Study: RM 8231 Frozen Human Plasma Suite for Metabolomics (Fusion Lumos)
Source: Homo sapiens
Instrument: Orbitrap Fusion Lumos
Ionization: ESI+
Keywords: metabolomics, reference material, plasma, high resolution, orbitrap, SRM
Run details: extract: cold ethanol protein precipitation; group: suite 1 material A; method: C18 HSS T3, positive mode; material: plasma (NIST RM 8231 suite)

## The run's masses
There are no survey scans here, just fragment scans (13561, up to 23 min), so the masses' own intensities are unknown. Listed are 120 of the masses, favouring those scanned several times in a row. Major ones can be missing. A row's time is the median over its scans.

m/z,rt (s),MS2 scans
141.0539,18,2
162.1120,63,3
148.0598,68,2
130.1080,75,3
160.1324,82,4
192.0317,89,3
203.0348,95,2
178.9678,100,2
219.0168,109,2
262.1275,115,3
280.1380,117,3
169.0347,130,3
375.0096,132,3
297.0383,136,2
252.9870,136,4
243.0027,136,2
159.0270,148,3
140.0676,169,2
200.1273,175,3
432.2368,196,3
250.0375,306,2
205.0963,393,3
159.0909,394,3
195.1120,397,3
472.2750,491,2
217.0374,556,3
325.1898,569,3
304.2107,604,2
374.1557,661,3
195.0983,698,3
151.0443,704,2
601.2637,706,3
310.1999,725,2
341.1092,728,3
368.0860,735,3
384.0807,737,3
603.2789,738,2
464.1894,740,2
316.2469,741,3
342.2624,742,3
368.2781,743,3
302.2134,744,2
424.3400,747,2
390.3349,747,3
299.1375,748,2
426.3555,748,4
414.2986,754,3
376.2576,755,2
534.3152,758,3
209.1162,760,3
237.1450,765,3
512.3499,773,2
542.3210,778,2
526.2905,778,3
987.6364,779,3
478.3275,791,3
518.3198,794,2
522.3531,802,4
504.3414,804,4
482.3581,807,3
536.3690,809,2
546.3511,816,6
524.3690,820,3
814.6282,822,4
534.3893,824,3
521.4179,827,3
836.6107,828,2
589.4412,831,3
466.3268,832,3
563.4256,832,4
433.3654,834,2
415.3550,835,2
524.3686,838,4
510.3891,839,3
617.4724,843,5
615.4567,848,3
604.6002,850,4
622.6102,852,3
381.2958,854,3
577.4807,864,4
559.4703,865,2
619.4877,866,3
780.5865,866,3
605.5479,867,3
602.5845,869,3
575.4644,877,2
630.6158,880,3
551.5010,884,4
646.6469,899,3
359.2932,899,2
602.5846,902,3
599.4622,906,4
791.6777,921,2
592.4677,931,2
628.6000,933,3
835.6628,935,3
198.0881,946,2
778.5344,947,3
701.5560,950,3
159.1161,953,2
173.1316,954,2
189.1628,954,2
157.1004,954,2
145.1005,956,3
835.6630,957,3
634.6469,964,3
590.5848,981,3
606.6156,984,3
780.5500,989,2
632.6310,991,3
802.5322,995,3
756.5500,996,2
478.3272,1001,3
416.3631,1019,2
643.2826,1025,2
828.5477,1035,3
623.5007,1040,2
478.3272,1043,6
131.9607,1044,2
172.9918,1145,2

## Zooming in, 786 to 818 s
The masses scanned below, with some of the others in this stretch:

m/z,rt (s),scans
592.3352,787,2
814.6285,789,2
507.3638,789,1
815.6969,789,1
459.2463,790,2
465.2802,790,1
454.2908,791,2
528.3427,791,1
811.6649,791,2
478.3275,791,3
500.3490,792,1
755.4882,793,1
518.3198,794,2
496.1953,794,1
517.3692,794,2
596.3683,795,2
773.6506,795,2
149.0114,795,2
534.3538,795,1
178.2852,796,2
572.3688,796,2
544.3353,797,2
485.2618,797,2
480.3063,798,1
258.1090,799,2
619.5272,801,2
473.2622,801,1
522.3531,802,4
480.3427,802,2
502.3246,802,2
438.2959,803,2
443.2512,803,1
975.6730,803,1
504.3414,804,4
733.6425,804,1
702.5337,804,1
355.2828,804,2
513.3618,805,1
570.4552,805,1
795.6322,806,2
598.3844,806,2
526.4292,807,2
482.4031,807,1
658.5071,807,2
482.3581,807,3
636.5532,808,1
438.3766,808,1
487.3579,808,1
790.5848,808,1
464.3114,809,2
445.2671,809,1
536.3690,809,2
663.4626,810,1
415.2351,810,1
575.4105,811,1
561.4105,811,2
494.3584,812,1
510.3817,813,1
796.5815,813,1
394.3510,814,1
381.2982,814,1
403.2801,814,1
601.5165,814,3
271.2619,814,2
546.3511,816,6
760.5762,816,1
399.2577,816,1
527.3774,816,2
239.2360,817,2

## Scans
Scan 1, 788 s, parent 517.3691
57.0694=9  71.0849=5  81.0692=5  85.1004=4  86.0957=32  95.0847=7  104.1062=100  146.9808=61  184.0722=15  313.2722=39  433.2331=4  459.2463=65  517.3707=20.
Fragments with one fitting formula: 104.1062 C5H14NO+, 95.0847 C7H11+, 86.0957 C5H12N+, 57.0694 C4H9+.

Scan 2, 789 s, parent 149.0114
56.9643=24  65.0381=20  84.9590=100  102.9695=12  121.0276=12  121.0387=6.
Likely calcium adduct ion: CaC3H9O4+. This scan alone may not settle the call. (p = 0.94)

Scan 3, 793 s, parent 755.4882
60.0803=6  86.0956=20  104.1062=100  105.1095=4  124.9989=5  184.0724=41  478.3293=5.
Fragments with one fitting formula: 104.1062 C5H14NO+, 86.0956 C5H12N+, 60.0803 C3H10N+.

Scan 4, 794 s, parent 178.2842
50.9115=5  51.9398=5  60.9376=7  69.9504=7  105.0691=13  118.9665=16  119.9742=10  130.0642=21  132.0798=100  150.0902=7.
No confident match or formula.

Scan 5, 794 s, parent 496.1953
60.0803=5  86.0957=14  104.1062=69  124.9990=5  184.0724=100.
Fragments with one fitting formula: 104.1062 C5H14NO+, 86.0957 C5H12N+. Ranked ion formulas (unconfirmed): C22H35NNaO8S+ 0.18.

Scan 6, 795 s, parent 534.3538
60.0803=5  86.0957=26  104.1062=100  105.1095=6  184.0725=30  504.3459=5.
Ion C27H53NO7P+, likely [M+H]+ of C27H52NO7P; structure open. (p = 0.94).
Fragment ions: 184.0725 C5H15NO4P+; 104.1062 C5H14NO+; 86.0957 C5H12N+; 60.0803 C3H10N+

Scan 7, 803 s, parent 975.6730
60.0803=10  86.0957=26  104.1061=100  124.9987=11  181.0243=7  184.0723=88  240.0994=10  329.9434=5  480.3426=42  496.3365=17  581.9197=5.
Fragments with one fitting formula: 104.1061 C5H14NO+, 86.0957 C5H12N+, 60.0803 C3H10N+.

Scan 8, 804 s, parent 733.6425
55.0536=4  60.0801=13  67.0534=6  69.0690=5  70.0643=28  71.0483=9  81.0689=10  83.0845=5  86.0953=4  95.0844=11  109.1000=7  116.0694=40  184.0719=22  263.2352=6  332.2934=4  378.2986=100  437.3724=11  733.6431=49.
Best ion formula, uncertain: C45H85N2O5+. (p = 0.56).
Fragment ions: 733.6431 precursor; 378.2986 C23H40NO3+; 332.2934 C22H38NO+; 263.2352 C18H31O+; 116.0694 C5H10NO2+; 109.1000 C8H13+; 95.0844 C7H11+; 86.0953 C5H12N+; 83.0845 C6H11+; 81.0689 C6H9+; 71.0483 C4H7O+; 70.0643 C4H8N+; 69.0690 C5H9+; 67.0534 C5H7+; 60.0801 C3H10N+; 55.0536 C4H7+

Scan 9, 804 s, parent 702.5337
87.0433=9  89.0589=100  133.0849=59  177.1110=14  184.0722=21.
Ion C35H76NO12+, likely [M+NH4]+ of C35H72O12; structure open. (p = 0.84).
Ranked candidates for C35H72O12 [M+NH4]+: CCCCCCCCCCCCCOCCOCCOCCOCCOCCOCCOCCOCCOCCOCCOCCO 0.46; CC(C)CCCCCCCCCCOCCOCCOCCOCCOCCOCCOCCOCCOCCOCCOCCO 0.04; something else 0.50
Fragment ions: 177.1110 C8H17O4+; 133.0849 C6H13O3+; 89.0589 C4H9O2+; 87.0433 C4H7O2+

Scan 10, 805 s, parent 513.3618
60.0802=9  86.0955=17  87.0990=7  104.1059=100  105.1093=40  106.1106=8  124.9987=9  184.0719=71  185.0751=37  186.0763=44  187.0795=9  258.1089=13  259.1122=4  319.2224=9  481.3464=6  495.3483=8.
Fragments with one fitting formula: 104.1059 C5H14NO+, 86.0955 C5H12N+, 60.0802 C3H10N+.

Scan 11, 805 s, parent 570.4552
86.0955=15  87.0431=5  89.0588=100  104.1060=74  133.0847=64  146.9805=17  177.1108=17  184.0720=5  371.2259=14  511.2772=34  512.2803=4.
Composition C29H64NO9+; not identified further. This scan alone may not settle the call. (p = 0.95).
Fragment ions: 371.2259 C16H35O9+; 177.1108 C8H17O4+; 133.0847 C6H13O3+; 89.0588 C4H9O2+; 87.0431 C4H7O2+

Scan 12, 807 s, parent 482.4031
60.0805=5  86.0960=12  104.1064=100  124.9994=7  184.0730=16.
Best ion formula, uncertain: C25H56NO7+. (p = 0.75)

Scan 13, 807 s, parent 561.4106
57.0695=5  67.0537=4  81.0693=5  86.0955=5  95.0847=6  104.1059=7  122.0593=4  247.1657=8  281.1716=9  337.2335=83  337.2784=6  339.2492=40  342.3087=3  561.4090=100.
Fragments with one fitting formula: 122.0593 C7H8NO+, 104.1059 C5H14NO+, 95.0847 C7H11+, 86.0955 C5H12N+, 81.0693 C6H9+, 67.0537 C5H7+, 57.0695 C4H9+.

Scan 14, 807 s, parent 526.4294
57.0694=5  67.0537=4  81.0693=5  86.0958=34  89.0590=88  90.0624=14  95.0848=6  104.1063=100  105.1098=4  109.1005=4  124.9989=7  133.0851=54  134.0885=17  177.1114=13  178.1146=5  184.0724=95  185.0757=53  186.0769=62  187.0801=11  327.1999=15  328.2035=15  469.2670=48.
Fragments with one fitting formula: 133.0851 C6H13O3+, 104.1063 C5H14NO+, 95.0848 C7H11+, 89.0590 C4H9O2+, 86.0958 C5H12N+, 57.0694 C4H9+.

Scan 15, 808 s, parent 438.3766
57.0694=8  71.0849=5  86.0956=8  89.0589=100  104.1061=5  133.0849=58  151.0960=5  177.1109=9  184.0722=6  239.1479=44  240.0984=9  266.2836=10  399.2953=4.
Ion C23H52NO6+, likely [M+NH4]+ of C23H48O6; structure open. (p = 0.86).
Ranked candidates for C23H48O6 [M+NH4]+: 2-[2-[2-[2-(2-tridecoxyethoxy)ethoxy]ethoxy]ethoxy]ethanol, CCCCCCCCCCCCCOCCOCCOCCOCCOCCO 0.13; CCCCCCCCCCCC(C)OCCOCCOCCOCCOCCO (in silico) 0.08; CCCCCCCC(CCCCC)OCCOCCOCCOCCOCCO 0.03; something else 0.76
Fragment ions: 239.1479 C10H23O6+; 151.0960 C6H15O4+; 71.0849 C5H11+; 57.0694 C4H9+

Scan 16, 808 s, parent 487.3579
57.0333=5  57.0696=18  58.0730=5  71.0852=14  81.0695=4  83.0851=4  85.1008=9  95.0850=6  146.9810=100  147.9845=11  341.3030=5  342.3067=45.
Best ion formula, uncertain: C25H52NaO7+. Another ion of the same compound would help confirm this. Some main peaks are unassigned, so the spectrum may be mixed.

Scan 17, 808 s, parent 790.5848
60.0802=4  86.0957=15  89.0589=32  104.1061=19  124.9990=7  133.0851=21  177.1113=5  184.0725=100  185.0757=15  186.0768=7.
Fragments with one fitting formula: 133.0851 C6H13O3+, 104.1061 C5H14NO+, 89.0589 C4H9O2+, 86.0957 C5H12N+.

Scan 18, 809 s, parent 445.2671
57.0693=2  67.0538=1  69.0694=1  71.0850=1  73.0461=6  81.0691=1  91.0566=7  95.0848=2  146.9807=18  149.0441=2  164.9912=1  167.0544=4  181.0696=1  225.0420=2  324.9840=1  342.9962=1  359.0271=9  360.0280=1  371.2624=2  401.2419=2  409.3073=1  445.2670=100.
Fragments with one fitting formula: 95.0848 C7H11+, 81.0691 C6H9+, 71.0850 C5H11+, 69.0694 C5H9+, 67.0538 C5H7+, 57.0693 C4H9+.

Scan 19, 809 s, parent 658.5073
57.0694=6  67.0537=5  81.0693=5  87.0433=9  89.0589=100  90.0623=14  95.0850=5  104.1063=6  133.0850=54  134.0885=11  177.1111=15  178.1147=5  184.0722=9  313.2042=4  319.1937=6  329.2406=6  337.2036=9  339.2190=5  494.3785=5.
Ion C33H72NO11+, likely [M+NH4]+ of C33H68O11; structure open. (p = 0.70).
Ranked candidates for C33H68O11 [M+NH4]+: CCCCCCCCCCCC(C)OCCOCCOCCOCCOCCOCCOCCOCCOCCOCCO 0.21; C13-Alcohol-10-ethoxylate, CCCCCCCCCCCCCOCCOCCOCCOCCOCCOCCOCCOCCOCCOCCO 0.17; something else 0.62
Fragment ions: 177.1111 C8H17O4+; 133.0850 C6H13O3+; 95.0850 C7H11+; 89.0589 C4H9O2+; 87.0433 C4H7O2+; 81.0693 C6H9+; 67.0537 C5H7+; 57.0694 C4H9+

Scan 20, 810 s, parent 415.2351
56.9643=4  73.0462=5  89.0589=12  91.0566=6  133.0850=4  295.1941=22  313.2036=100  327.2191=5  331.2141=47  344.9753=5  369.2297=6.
Fragments with one fitting formula: 89.0589 C4H9O2+. Ranked ion formulas (unconfirmed): C19H35N4O4S+ 0.39; C18H41O6P2+ 0.08.

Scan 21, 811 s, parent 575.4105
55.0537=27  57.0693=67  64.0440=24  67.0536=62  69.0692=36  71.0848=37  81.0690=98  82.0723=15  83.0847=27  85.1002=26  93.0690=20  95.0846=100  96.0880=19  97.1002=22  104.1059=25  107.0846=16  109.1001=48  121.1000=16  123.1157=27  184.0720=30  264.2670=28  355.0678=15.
Ion C29H60NaO9+, likely [M+Na]+ of C29H60O9; structure open. Another ion of the same compound would help confirm this. (p = 0.84).
Fragment ions: 123.1157 C9H15+; 121.1000 C9H13+; 109.1001 C8H13+; 107.0846 C8H11+; 97.1002 C7H13+; 95.0846 C7H11+; 93.0690 C7H9+; 85.1002 C6H13+; 83.0847 C6H11+; 81.0690 C6H9+; 71.0848 C5H11+; 69.0692 C5H9+; 67.0536 C5H7+; 57.0693 C4H9+; 55.0537 C4H7+

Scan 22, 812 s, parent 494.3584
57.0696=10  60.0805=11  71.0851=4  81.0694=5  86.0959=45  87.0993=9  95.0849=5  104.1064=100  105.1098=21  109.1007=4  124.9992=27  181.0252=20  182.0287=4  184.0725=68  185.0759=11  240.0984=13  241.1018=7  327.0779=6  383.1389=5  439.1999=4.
Probably LPC O-17:1, C25H52NO6P, as [M+H]+. (p = 0.86).
Fragment ions: 240.0984 C8H19NO5P+; 184.0725 C5H15NO4P+; 181.0252 C5H10O5P+; 124.9992 C2H6O4P+; 109.1007 C8H13+; 104.1064 C5H14NO+; 95.0849 C7H11+; 86.0959 C5H12N+; 81.0694 C6H9+; 71.0851 C5H11+; 60.0805 C3H10N+; 57.0696 C4H9+

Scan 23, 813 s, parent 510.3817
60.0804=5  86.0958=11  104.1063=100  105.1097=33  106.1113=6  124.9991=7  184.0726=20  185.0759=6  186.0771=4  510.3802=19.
Fragments with one fitting formula: 104.1063 C5H14NO+, 86.0958 C5H12N+, 60.0804 C3H10N+.

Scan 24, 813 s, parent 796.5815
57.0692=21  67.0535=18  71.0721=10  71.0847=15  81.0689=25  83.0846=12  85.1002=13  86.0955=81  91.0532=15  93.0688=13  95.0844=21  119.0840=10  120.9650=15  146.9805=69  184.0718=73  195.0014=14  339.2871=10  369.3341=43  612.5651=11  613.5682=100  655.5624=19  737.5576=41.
Best ion formula, uncertain: C45H83NO8P+. This scan alone may not settle the call. (p = 0.82).
Fragment ions: 655.5624 C43H75O4+; 612.5651 C41H74NO2+; 369.3341 C23H45O3+; 339.2871 C21H39O3+; 184.0718 C5H15NO4P+; 119.0840 C9H11+; 95.0844 C7H11+; 93.0688 C7H9+; 91.0532 C7H7+; 86.0955 C5H12N+; 85.1002 C6H13+; 83.0846 C6H11+; 81.0689 C6H9+; 71.0847 C5H11+; 67.0535 C5H7+; 57.0692 C4H9+

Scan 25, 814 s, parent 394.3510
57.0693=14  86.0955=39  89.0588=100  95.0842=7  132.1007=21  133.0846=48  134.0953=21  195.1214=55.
Fragments with one fitting formula: 134.0953 C9H12N+, 133.0846 C6H13O3+, 132.1007 C6H14NO2+, 95.0842 C7H11+, 89.0588 C4H9O2+, 86.0955 C5H12N+, 57.0693 C4H9+.

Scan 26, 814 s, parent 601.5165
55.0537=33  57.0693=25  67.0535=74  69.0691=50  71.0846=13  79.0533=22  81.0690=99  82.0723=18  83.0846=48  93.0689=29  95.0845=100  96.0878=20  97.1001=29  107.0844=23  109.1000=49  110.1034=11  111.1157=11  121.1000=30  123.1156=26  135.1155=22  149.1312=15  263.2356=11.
Ion C39H69O4+, likely [M+H-H2O]+ of C39H70O5; structure open. (p = 0.89).
Fragment ions: 263.2356 C18H31O+; 149.1312 C11H17+; 135.1155 C10H15+; 123.1156 C9H15+; 121.1000 C9H13+; 111.1157 C8H15+; 109.1000 C8H13+; 107.0844 C8H11+; 97.1001 C7H13+; 95.0845 C7H11+; 93.0689 C7H9+; 83.0846 C6H11+; 81.0690 C6H9+; 79.0533 C6H7+; 71.0846 C5H11+; 69.0691 C5H9+; 67.0535 C5H7+; 57.0693 C4H9+; 55.0537 C4H7+

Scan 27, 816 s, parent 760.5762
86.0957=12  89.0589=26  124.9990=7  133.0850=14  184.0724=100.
Fragments with one fitting formula: 133.0850 C6H13O3+, 89.0589 C4H9O2+, 86.0957 C5H12N+.

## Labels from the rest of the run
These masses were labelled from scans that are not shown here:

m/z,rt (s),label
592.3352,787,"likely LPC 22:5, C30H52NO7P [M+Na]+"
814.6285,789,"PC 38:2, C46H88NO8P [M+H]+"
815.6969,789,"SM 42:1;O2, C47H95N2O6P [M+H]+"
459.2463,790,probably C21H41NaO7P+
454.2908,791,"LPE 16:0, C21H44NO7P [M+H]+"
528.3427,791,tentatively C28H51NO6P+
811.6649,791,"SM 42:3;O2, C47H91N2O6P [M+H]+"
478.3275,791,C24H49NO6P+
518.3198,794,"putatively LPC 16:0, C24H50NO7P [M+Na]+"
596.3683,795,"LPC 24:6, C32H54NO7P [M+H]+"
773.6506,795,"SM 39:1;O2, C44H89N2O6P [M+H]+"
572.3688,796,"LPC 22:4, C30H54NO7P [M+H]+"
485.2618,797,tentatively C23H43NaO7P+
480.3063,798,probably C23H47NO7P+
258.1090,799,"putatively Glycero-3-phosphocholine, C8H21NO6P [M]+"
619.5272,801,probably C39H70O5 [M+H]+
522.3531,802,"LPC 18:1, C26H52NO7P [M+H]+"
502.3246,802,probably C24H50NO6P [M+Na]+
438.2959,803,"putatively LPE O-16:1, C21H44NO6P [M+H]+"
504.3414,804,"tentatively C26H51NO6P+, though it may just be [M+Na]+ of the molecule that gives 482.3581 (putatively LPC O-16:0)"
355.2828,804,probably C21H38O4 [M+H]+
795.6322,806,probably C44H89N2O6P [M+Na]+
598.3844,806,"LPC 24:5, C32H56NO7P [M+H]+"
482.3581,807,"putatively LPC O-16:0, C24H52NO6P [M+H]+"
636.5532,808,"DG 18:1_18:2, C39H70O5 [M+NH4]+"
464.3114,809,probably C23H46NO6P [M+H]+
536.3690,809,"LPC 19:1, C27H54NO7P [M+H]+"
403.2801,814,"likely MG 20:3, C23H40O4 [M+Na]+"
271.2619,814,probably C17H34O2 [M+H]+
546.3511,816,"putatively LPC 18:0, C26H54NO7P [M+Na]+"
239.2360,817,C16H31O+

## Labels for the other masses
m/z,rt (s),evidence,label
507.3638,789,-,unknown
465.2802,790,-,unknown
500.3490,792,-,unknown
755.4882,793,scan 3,unknown
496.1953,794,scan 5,unknown
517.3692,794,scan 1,unknown
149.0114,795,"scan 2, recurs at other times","probably a calcium adduct ion (perhaps background, or a peak's tail)"
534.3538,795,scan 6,probably C27H52NO7P [M+H]+
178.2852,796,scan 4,unknown
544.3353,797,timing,probably [M+Na]+ of the molecule that gives 522.3531 (LPC 18:1)
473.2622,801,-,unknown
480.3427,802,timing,probably [M+H]+ of the molecule that gives 502.3246 (C24H50NO6P)
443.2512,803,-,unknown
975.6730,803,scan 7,unknown
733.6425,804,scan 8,tentatively C45H85N2O5+
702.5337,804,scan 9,probably C35H72O12 [M+NH4]+
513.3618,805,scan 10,unknown
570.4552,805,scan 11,"probably C29H64NO9+, in a PEG-type series, so probably a contaminant"
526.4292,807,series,"likely an ethoxylated polymer, one of a series with steps of C2H4O"
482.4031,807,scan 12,"tentatively C25H56NO7+, in a PEG-type series, so probably a contaminant"
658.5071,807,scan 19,probably C33H68O11 [M+NH4]+
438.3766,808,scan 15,"probably C23H48O6 [M+NH4]+, in a PEG-type series, so probably a contaminant"
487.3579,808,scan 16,tentatively C25H52NaO7+ (the spectrum may be mixed)
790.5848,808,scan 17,unknown
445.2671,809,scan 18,unknown
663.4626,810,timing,probably [M+Na]+ of the molecule that gives 658.5071 (C33H68O11)
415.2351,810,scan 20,unknown
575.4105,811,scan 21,probably C29H60O9 [M+Na]+
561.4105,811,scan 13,unknown
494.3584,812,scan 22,"likely LPC O-17:1, C25H52NO6P [M+H]+"
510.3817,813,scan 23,unknown
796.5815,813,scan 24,tentatively C45H83NO8P+
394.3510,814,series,"likely an ethoxylated polymer, one of a series with steps of C2H4O"
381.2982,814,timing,probably [M+H]+ of the molecule that gives 403.2801 (likely MG 20:3)
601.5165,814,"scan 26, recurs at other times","probably C39H70O5 [M+H-H2O]+ (perhaps background, or a peak's tail)"
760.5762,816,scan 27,unknown
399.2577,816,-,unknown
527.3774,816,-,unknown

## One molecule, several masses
- At 802 s, 2 masses probably come from one molecule, LPC 18:1 (C26H52NO7P): 522.3531 [M+H]+ and 544.3353 [M+Na]+.
- At 802 s, 2 masses probably come from one molecule, C24H50NO6P: 502.3246 [M+Na]+ and 480.3427 [M+H]+.
- At 807 s, 2 masses probably come from one molecule, C33H68O11: 658.5071 [M+NH4]+ and 663.4626 [M+Na]+.
- At 814 s, 2 masses probably come from one molecule, likely MG 20:3 (C23H40O4): 403.2801 [M+Na]+ and 381.2982 [M+H]+.